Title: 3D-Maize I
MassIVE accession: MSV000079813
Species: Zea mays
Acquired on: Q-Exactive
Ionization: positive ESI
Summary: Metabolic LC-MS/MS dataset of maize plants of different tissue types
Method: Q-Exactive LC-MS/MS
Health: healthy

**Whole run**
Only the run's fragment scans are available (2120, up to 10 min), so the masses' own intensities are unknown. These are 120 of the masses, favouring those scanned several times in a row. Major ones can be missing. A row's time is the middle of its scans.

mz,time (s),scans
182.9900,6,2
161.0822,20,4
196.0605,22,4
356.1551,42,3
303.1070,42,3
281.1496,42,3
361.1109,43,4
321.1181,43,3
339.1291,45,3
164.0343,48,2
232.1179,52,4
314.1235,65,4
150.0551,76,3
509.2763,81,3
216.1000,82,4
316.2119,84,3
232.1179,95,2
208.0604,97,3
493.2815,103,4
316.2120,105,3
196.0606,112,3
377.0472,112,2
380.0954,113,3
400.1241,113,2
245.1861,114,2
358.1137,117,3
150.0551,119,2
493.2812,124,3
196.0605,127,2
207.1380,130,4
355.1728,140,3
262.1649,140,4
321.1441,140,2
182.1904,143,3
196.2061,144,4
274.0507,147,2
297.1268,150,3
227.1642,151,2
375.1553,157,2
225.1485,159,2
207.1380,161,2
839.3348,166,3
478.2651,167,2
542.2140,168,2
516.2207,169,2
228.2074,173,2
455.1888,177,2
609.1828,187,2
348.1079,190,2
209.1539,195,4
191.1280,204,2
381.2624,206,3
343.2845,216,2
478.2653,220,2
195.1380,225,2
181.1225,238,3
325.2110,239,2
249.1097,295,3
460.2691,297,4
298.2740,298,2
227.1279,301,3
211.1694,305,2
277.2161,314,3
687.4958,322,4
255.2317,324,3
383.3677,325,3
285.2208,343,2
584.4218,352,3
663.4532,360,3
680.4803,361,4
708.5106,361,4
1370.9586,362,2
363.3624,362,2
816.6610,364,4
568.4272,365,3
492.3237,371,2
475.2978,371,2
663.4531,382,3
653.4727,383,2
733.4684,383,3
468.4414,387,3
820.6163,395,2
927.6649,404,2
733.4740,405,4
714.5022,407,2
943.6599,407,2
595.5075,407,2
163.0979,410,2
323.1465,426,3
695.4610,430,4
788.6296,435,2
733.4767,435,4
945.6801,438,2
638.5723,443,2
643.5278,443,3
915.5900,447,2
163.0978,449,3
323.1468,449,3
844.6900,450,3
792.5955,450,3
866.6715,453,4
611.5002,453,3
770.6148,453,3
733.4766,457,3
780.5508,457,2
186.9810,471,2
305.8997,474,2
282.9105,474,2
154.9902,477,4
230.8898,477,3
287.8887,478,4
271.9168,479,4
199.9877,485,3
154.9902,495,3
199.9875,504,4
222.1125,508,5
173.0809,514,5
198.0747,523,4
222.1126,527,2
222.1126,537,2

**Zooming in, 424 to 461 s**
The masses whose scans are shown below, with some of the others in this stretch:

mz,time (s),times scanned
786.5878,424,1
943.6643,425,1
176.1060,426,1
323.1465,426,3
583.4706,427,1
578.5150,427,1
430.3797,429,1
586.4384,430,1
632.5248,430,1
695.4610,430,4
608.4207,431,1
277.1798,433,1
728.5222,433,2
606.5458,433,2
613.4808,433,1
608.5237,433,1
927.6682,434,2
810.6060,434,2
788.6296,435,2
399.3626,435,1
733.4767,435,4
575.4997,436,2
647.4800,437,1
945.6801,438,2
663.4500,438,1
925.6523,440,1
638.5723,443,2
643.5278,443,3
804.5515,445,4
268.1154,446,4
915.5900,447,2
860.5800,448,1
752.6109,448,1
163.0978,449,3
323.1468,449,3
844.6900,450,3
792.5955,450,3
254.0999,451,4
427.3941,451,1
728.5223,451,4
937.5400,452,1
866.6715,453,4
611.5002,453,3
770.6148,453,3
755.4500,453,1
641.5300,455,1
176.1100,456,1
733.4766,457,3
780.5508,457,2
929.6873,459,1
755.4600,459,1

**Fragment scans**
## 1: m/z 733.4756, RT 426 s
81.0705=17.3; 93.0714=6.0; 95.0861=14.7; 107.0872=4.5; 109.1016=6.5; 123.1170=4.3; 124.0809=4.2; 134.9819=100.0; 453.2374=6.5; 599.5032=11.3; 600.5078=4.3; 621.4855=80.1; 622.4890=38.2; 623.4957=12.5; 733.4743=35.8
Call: Tentatively CCCCCC=CCC=CCCCCCCCC(=O)OCC(COP(=O)(O)OC)OC(=O)CCCCCCCC=CCC=CCCCCC or a related isomer (C40H71O8P, [M+Na]+). This scan alone may not settle the call. Estimated probability 0.58.
Assigned peaks: 733.4743 C40H71NaO8P+ precursor; 453.2374 C22H39NaO6P+; 134.9819 CH5NaO4P+; 123.1170 C9H15+; 109.1016 C8H13+; 95.0861 C7H11+; 81.0705 C6H9+

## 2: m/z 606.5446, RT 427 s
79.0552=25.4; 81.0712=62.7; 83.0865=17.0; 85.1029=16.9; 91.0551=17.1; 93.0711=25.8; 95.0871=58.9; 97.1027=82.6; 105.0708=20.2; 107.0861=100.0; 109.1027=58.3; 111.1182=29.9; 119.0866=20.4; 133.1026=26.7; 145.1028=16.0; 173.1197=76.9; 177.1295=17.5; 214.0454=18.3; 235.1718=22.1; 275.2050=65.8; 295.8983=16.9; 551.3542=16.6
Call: Low-mass fragments fit 119.0866 C9H11+, 107.0861 C8H11+, 105.0708 C8H9+, 91.0551 C7H7+, 83.0865 C6H11+, 79.0552 C6H7+.

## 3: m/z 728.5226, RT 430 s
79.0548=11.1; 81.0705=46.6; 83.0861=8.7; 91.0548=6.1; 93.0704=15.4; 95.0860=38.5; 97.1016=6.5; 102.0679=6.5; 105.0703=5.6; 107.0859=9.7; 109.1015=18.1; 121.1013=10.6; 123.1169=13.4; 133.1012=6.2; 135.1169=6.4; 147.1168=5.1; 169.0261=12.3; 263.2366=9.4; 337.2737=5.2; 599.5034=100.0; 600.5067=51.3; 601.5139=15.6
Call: [M+NH4]+ of C40H71O8P; probably CCCCCC=CCC=CCCCCCCCC(=O)OCC(COP(=O)(O)OC)OC(=O)CCCCCCCC=CCC=CCCCCC or a near isomer. Estimated probability 0.72.
Assigned peaks: 599.5034 C39H67O4+; 337.2737 C21H37O3+; 263.2366 C18H31O+; 169.0261 C4H10O5P+; 147.1168 C11H15+; 135.1169 C10H15+; 133.1012 C10H13+; 123.1169 C9H15+; 121.1013 C9H13+; 109.1015 C8H13+; 107.0859 C8H11+; 105.0703 C8H9+; 97.1016 C7H13+; 95.0860 C7H11+; 93.0704 C7H9+; 91.0548 C7H7+; 83.0861 C6H11+; 81.0705 C6H9+; 79.0548 C6H7+

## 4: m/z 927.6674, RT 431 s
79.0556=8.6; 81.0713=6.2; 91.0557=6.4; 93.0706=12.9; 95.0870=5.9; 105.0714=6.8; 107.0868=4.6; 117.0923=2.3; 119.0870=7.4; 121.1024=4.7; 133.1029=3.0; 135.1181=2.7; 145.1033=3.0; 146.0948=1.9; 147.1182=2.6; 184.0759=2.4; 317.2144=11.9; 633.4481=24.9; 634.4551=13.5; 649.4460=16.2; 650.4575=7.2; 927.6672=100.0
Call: Low-mass fragments fit 121.1024 C9H13+, 93.0706 C7H9+.

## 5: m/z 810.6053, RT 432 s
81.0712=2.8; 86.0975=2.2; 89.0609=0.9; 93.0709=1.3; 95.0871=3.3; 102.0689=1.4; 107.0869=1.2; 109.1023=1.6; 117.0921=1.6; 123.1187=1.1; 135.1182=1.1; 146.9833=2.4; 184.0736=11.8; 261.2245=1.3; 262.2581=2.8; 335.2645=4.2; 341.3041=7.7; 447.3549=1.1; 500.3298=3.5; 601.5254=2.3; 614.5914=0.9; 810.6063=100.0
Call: Ion formula C46H85NO8P+; adduct and structure open. This scan alone may not settle the call.

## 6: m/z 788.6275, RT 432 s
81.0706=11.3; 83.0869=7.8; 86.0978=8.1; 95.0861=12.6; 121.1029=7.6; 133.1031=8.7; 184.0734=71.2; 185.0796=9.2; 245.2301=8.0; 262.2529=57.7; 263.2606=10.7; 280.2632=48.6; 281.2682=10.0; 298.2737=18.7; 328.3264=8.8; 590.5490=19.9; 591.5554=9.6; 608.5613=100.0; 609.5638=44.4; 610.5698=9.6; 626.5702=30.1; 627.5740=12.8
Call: Low-mass fragments fit 95.0861 C7H11+, 81.0706 C6H9+.

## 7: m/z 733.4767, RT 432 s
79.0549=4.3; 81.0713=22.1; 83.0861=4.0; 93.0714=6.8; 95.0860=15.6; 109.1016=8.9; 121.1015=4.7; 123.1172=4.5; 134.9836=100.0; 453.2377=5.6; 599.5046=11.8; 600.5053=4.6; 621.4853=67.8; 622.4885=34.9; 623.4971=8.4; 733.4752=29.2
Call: Ion formula probably C40H71NaO8P+. This scan alone may not settle the call. Estimated probability 0.74.
Assigned peaks: 733.4752 C40H71NaO8P+ precursor; 453.2377 C22H39NaO6P+; 123.1172 C9H15+; 121.1015 C9H13+; 109.1016 C8H13+; 95.0860 C7H11+; 83.0861 C6H11+; 79.0549 C6H7+

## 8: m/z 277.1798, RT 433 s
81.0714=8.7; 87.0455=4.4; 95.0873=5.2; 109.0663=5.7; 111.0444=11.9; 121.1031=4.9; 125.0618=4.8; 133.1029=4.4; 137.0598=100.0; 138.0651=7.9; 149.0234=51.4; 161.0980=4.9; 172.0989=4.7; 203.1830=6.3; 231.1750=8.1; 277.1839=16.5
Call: Ion formula probably C17H25O3+. This scan alone may not settle the call. Estimated probability 0.90.
Assigned peaks: 277.1839 C17H25O3+ precursor; 231.1750 C16H23O+ (loss of CH2O2); 149.0234 C8H5O3+ (loss of C9H20); 137.0598 C8H9O2+ (loss of C9H16O); 111.0444 C6H7O2+ (loss of C11H18O)
Structure candidates for C17H24O3 [M+H]+, most likely first: cyclandelate, CC1CC(OC(=O)C(O)c2ccccc2)CC(C)(C)C1, p=0.31; not listed, p=0.69

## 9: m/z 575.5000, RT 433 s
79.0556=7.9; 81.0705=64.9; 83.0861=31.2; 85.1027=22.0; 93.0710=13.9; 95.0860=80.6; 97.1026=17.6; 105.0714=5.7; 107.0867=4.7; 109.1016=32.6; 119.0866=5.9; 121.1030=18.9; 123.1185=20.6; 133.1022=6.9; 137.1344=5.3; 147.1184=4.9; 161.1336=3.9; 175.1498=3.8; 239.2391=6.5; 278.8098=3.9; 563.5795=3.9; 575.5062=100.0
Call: Formula candidates: C32H67N2O6+ 0.19. Low-mass fragments fit 133.1022 C10H13+, 119.0866 C9H11+, 109.1016 C8H13+, 95.0860 C7H11+, 83.0861 C6H11+, 81.0705 C6H9+.

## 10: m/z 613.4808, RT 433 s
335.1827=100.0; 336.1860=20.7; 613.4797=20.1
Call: Ion formula probably C37H66NaO5+. This ion alone may not settle the call. Estimated probability 0.77.
Assigned peaks: 613.4797 C37H66NaO5+ precursor; 335.1827 C17H28NaO5+

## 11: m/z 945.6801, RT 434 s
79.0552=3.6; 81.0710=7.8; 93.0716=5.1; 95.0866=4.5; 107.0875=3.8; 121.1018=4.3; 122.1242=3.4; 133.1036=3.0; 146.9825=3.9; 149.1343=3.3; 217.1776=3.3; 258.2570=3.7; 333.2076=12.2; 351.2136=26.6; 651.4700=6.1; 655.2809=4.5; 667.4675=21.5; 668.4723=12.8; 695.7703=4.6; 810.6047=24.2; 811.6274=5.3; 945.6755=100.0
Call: Low-mass fragments fit 121.1018 C9H13+, 95.0866 C7H11+, 79.0552 C6H7+.

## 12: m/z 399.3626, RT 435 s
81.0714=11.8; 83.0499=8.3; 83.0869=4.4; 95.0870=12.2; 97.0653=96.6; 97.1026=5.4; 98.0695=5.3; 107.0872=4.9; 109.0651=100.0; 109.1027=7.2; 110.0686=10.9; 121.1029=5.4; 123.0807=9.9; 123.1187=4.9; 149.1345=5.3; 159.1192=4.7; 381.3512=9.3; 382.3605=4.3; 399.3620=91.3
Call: Tentatively campest-4-en-3-one, CC(C)C(C)CCC(C)C1CCC2C3CCC4=CC(=O)CCC4(C)C3CCC12C (C28H46O, [M+H]+). Estimated probability 0.69. Class: Steroids and steroid derivatives.
Assigned peaks: 399.3620 C28H47O+ precursor; 381.3512 C28H45+ (loss of H2O); 123.0807 C8H11O+; 109.0651 C7H9O+; 97.0653 C6H9O+; 83.0499 C5H7O+
Structure candidates for C28H46O [M+H]+, most likely first: campest-4-en-3-one, CC(C)C(C)CCC(C)C1CCC2C3CCC4=CC(=O)CCC4(C)C3CCC12C, p=0.69; CCC(C)CCCC(C)C1CCC2C3CCC4=CC(=O)CCC4(C)C3CCC12C, p=0.03; not listed, p=0.28

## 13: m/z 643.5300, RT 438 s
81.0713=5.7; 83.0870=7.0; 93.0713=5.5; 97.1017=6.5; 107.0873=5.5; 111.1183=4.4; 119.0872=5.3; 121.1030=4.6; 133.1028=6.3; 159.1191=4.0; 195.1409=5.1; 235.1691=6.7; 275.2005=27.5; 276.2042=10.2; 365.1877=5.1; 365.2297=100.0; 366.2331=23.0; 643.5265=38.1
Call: Ion formula probably C41H71O5+.

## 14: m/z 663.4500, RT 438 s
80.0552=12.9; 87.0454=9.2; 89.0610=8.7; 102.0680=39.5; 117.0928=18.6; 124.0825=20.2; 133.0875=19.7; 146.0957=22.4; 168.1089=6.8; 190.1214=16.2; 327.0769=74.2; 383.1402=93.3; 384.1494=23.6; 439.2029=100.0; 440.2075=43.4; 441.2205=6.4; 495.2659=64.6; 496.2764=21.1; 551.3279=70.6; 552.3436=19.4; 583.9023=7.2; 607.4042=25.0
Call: Tentatively Tris(2,4-di-tert-butylphenyl)phosphate, CC(C)(C)c1ccc(OP(=O)(Oc2ccc(C(C)(C)C)cc2C(C)(C)C)Oc2ccc(C(C)(C)C)cc2C(C)(C)C)c(C(C)(C)C)c1 (C42H63O4P, [M+H]+). This scan alone may not settle the call. Estimated probability 0.61.
Assigned peaks: 551.3279 C34H48O4P+ (loss of C8H16); 496.2764 C30H41O4P+•; 495.2659 C30H40O4P+ (loss of C12H24); 441.2205 C26H34O4P+; 439.2029 C26H32O4P+; 384.1494 C22H25O4P+•; 383.1402 C22H24O4P+
Structure candidates for C42H63O4P [M+H]+, most likely first: Tris(2,4-di-tert-butylphenyl)phosphate, CC(C)(C)c1ccc(OP(=O)(Oc2ccc(C(C)(C)C)cc2C(C)(C)C)Oc2ccc(C(C)(C)C)cc2C(C)(C)C)c(C(C)(C)C)c1, p=0.61; not listed, p=0.39

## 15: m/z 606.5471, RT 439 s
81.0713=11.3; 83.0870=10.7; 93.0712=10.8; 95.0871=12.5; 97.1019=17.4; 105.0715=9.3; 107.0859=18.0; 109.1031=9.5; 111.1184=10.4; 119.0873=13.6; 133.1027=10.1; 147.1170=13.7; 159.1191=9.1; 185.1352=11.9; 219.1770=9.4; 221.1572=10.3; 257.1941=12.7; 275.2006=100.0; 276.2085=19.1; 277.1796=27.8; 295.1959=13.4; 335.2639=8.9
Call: Low-mass fragments fit 147.1170 C11H15+, 107.0859 C8H11+, 97.1019 C7H13+.

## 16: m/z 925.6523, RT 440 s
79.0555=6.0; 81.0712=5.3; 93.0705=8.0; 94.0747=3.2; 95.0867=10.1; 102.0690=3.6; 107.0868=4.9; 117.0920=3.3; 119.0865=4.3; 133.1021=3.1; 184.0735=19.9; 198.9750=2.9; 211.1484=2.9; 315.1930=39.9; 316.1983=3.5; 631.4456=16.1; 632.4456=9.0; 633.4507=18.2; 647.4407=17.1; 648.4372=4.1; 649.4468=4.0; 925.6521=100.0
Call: Low-mass fragments fit 133.1021 C10H13+, 119.0865 C9H11+, 117.0920 C6H13O2+, 93.0705 C7H9+.

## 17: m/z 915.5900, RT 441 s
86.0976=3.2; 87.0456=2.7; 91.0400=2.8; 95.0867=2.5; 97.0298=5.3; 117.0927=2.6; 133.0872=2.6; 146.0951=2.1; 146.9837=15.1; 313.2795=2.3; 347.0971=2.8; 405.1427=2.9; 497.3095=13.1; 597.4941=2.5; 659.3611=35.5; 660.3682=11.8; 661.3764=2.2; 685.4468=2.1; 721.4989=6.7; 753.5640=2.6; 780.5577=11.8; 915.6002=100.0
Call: Low-mass fragments fit 133.0872 C6H13O3+, 95.0867 C7H11+, 91.0400 C3H7O3+.

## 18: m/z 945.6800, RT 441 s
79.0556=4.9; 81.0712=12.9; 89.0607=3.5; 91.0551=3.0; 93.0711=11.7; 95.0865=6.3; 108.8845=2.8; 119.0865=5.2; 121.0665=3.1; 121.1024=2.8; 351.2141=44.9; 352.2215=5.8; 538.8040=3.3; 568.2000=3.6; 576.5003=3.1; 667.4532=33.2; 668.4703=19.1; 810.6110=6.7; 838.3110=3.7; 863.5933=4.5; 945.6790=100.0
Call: Low-mass fragments fit 119.0865 C9H11+, 95.0865 C7H11+, 91.0551 C7H7+, 89.0607 C4H9O2+.

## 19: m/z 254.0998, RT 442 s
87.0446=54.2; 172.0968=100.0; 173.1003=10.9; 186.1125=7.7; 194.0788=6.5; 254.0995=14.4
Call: Tentatively 2-[acetyl(2-acetyloxyethyl)amino]ethyl acetate, CC(=O)OCCN(CCOC(C)=O)C(C)=O (C10H17NO5, [M+Na]+). Estimated probability 0.65. Class: Carboxylic acids and derivatives.
Assigned peaks: 254.0995 C10H17NNaO5+ precursor; 194.0788 C8H13NNaO3+ (loss of C2H4O2); 186.1125 C9H16NO3+ (loss of CHNaO2); 172.0968 C8H14NO3+ (loss of C2H3NaO2); 87.0446 C4H7O2+ (loss of C6H10NNaO3)
Structure candidates for C10H17NO5 [M+Na]+, most likely first: 2-[acetyl(2-acetyloxyethyl)amino]ethyl acetate, CC(=O)OCCN(CCOC(C)=O)C(C)=O, p=0.65; not listed, p=0.35

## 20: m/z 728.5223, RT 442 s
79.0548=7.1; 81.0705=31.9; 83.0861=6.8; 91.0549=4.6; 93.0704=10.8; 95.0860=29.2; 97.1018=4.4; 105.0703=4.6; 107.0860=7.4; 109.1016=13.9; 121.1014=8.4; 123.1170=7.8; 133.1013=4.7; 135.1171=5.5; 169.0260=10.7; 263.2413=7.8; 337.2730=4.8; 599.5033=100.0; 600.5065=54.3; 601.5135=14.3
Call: [M+NH4]+ of C40H71O8P; probably CCCCCC=CCC=CCCCCCCCC(=O)OCC(COP(=O)(O)OC)OC(=O)CCCCCCCC=CCC=CCCCCC or a near isomer. Estimated probability 0.72.
Assigned peaks: 599.5033 C39H67O4+; 169.0260 C4H10O5P+; 135.1171 C10H15+; 133.1013 C10H13+; 123.1170 C9H15+; 121.1014 C9H13+; 109.1016 C8H13+; 107.0860 C8H11+; 105.0703 C8H9+; 97.1018 C7H13+; 95.0860 C7H11+; 93.0704 C7H9+; 91.0549 C7H7+; 83.0861 C6H11+; 81.0705 C6H9+; 79.0548 C6H7+

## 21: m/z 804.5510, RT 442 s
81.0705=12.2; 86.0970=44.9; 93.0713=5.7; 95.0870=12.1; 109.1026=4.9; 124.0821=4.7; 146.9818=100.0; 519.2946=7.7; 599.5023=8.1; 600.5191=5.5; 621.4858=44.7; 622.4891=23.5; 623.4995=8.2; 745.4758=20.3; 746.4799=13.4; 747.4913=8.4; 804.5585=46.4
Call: Tentatively the lipid PC 36:4 (C44H80NO8P, [M+Na]+). Estimated probability 0.58.
Assigned peaks: 804.5585 C44H80NNaO8P+ precursor; 146.9818 C2H5NaO4P+; 86.0970 C5H12N+; 81.0705 C6H9+

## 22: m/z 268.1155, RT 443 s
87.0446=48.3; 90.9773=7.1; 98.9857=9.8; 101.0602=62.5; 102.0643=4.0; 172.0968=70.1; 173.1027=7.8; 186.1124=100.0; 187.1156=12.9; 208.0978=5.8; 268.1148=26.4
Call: Ion C11H19NNaO5+, likely [M+Na]+ of C11H19NO5; structure open. Estimated probability 0.82. Class: Carboxylic acids and derivatives. This ion alone may not settle the call.
Assigned peaks: 268.1148 C11H19NNaO5+ precursor; 208.0978 C11H14NO3+; 186.1124 C9H16NO3+ (loss of C2H3NaO2); 172.0968 C8H14NO3+ (loss of C3H5NaO2); 101.0602 C5H9O2+ (loss of C6H10NNaO3); 87.0446 C4H7O2+ (loss of C7H12NNaO3)

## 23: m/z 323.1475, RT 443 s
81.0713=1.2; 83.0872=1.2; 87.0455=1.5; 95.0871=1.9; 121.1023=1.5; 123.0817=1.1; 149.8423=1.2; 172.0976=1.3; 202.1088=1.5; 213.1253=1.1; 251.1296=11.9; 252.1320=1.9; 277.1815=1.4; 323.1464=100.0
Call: Ion formula probably C15H24NaO6+. This scan alone may not settle the call. Estimated probability 0.73.
Assigned peaks: 323.1464 C15H24NaO6+ precursor; 251.1296 C14H19O4+; 213.1253 C13H18NaO+ (loss of C2H6O5); 123.0817 C8H11O+; 121.1023 C9H13+
Structure candidates for C15H24O6 [M+Na]+, most likely first: 2-[2-(2-prop-2-enoyloxypropoxy)propoxy]propyl prop-2-enoate, C=CC(=O)OCC(C)OCC(C)OCC(C)OC(=O)C=C, p=0.09; C=CC(=O)OC(C)COCC(C)OCC(C)OC(=O)C=C, p=0.03; not listed, p=0.88

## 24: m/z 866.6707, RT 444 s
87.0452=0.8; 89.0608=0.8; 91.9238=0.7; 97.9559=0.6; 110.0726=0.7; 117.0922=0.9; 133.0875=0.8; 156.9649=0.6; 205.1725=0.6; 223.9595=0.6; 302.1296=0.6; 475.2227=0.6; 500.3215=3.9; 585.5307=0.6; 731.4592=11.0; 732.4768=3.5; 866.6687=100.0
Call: Ion formula probably C48H93NNaO10+. This scan alone may not settle the call.

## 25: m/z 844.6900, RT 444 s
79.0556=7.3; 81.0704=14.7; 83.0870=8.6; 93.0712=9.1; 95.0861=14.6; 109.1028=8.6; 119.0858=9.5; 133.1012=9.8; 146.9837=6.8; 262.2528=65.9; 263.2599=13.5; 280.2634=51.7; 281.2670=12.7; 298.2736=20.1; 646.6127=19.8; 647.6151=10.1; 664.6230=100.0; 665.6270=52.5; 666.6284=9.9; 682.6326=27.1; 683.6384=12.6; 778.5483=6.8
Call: Tentatively the lipid HexCer 42:1;O4 (C48H93NO10, [M+H]+). Estimated probability 0.61.
Assigned peaks: 665.6270 C46H81O2+; 664.6230 C42H82NO4+ (loss of C6H12O6); 647.6151 C46H79O+; 646.6127 C42H80NO3+ (loss of C6H14O7); 298.2736 C18H36NO2+; 280.2634 C18H34NO+; 262.2528 C18H32N+; 133.1012 C10H13+; 119.0858 C9H11+; 95.0861 C7H11+; 81.0704 C6H9+

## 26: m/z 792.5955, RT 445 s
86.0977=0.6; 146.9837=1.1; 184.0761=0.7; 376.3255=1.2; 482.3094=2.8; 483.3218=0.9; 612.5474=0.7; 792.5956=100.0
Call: Likely the lipid HexCer 38:2;O3 (C44H83NO9, [M+Na]+). Estimated probability 0.76.
Assigned peaks: 792.5956 C44H83NNaO9+ precursor; 483.3218 C26H45NO7+•; 482.3094 C24H45NNaO7+; 184.0761 C12H10NO+

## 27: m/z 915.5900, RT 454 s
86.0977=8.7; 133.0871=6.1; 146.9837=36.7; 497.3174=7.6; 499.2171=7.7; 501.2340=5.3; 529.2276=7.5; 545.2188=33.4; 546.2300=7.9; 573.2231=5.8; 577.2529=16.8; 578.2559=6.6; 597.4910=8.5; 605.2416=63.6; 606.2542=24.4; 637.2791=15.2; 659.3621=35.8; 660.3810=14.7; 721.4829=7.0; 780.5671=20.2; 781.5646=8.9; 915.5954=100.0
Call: Low-mass fragments fit 133.0871 C6H13O3+.

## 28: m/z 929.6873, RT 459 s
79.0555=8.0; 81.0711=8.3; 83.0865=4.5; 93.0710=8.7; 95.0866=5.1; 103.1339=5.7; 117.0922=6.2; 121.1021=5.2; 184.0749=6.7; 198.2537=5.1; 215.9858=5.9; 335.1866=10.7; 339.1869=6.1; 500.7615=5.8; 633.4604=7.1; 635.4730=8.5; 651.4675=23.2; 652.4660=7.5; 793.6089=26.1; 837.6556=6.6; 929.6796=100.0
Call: Low-mass fragments fit 121.1021 C9H13+, 95.0866 C7H11+, 93.0710 C7H9+, 83.0865 C6H11+.

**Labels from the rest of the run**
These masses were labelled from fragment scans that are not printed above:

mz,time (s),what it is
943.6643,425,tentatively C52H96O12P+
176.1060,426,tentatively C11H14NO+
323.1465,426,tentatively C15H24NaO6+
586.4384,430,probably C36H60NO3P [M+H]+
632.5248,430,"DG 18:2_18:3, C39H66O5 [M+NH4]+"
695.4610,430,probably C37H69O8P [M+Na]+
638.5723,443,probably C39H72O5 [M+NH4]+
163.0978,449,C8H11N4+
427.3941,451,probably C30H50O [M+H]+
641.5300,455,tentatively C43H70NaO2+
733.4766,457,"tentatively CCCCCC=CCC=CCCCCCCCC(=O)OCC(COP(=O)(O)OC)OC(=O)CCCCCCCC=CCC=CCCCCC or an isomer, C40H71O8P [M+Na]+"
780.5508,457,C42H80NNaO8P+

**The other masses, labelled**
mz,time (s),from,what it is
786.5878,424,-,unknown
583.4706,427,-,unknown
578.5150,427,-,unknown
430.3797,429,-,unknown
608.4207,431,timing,probably [M+Na]+ of the molecule that gives 586.4384 (C36H60NO3P)
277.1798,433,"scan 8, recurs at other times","tentatively C17H25O3+ (perhaps background, or a peak's tail)"
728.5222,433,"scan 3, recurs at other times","likely CCCCCC=CCC=CCCCCCCCC(=O)OCC(COP(=O)(O)OC)OC(=O)CCCCCCCC=CCC=CCCCCC or an isomer, C40H71O8P [M+NH4]+ (perhaps background, or a peak's tail)"
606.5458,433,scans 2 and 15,unknown
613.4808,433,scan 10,tentatively C37H66NaO5+
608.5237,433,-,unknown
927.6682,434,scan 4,unknown
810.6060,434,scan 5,probably C46H85NO8P+
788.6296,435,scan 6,unknown
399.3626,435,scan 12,"tentatively campest-4-en-3-one, C28H46O [M+H]+"
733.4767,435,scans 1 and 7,"tentatively CCCCCC=CCC=CCCCCCCCC(=O)OCC(COP(=O)(O)OC)OC(=O)CCCCCCCC=CCC=CCCCCC or an isomer, C40H71O8P [M+Na]+"
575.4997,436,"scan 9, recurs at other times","unknown (perhaps background, or a peak's tail)"
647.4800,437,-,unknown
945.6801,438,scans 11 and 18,unknown
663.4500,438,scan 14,"tentatively Tris(2,4-di-tert-butylphenyl)phosphate, C42H63O4P [M+H]+, usually a lab contaminant"
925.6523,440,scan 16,unknown
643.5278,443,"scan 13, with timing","tentatively C41H71O5+, though it may just be [M+Na]+ of the molecule that gives 638.5723 (C39H72O5)"
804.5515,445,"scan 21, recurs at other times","tentatively PC 36:4, C44H80NO8P [M+Na]+ (perhaps background, or a peak's tail)"
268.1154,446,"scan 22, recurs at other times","probably C11H19NO5 [M+Na]+ (perhaps background, or a peak's tail)"
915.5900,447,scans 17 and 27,unknown
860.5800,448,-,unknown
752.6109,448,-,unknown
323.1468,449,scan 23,tentatively C15H24NaO6+
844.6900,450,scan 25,"tentatively HexCer 42:1;O4, C48H93NO10 [M+H]+"
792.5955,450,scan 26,"likely HexCer 38:2;O3, C44H83NO9 [M+Na]+"
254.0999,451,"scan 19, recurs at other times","tentatively 2-[acetyl(2-acetyloxyethyl)amino]ethyl acetate, C10H17NO5 [M+Na]+, usually a lab contaminant (perhaps background, or a peak's tail)"
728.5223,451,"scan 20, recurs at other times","likely CCCCCC=CCC=CCCCCCCCC(=O)OCC(COP(=O)(O)OC)OC(=O)CCCCCCCC=CCC=CCCCCC or an isomer, C40H71O8P [M+NH4]+ (perhaps background, or a peak's tail)"
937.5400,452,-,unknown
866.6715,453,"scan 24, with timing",probably [M+Na]+ of the molecule that gives 844.6900 (tentatively HexCer 42:1;O4)
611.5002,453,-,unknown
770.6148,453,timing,probably [M+H]+ of the molecule that gives 792.5955 (likely HexCer 38:2;O3)
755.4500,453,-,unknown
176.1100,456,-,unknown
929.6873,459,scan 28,unknown
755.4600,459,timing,probably [M+2Na-H]+ of the molecule that gives 733.4766 (C40H71O8P)

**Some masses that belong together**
- At 430 s, 2 masses probably come from one molecule, C36H60NO3P: 586.4384 [M+H]+ and 608.4207 [M+Na]+.
- At 450 s, 2 masses probably come from one molecule, tentatively HexCer 42:1;O4 (C48H93NO10): 844.6900 [M+H]+ and 866.6715 [M+Na]+.
- At 450 s, 2 masses probably come from one molecule, likely HexCer 38:2;O3 (C44H83NO9): 792.5955 [M+Na]+ and 770.6148 [M+H]+.
- At 457 s, 2 masses probably come from one molecule, tentatively CCCCCC=CCC=CCCCCCCCC(=O)OCC(COP(=O)(O)OC)OC(=O)CCCCCCCC=CCC=CCCCCC or an isomer (C40H71O8P): 733.4766 [M+Na]+ and 755.4600 [M+2Na-H]+.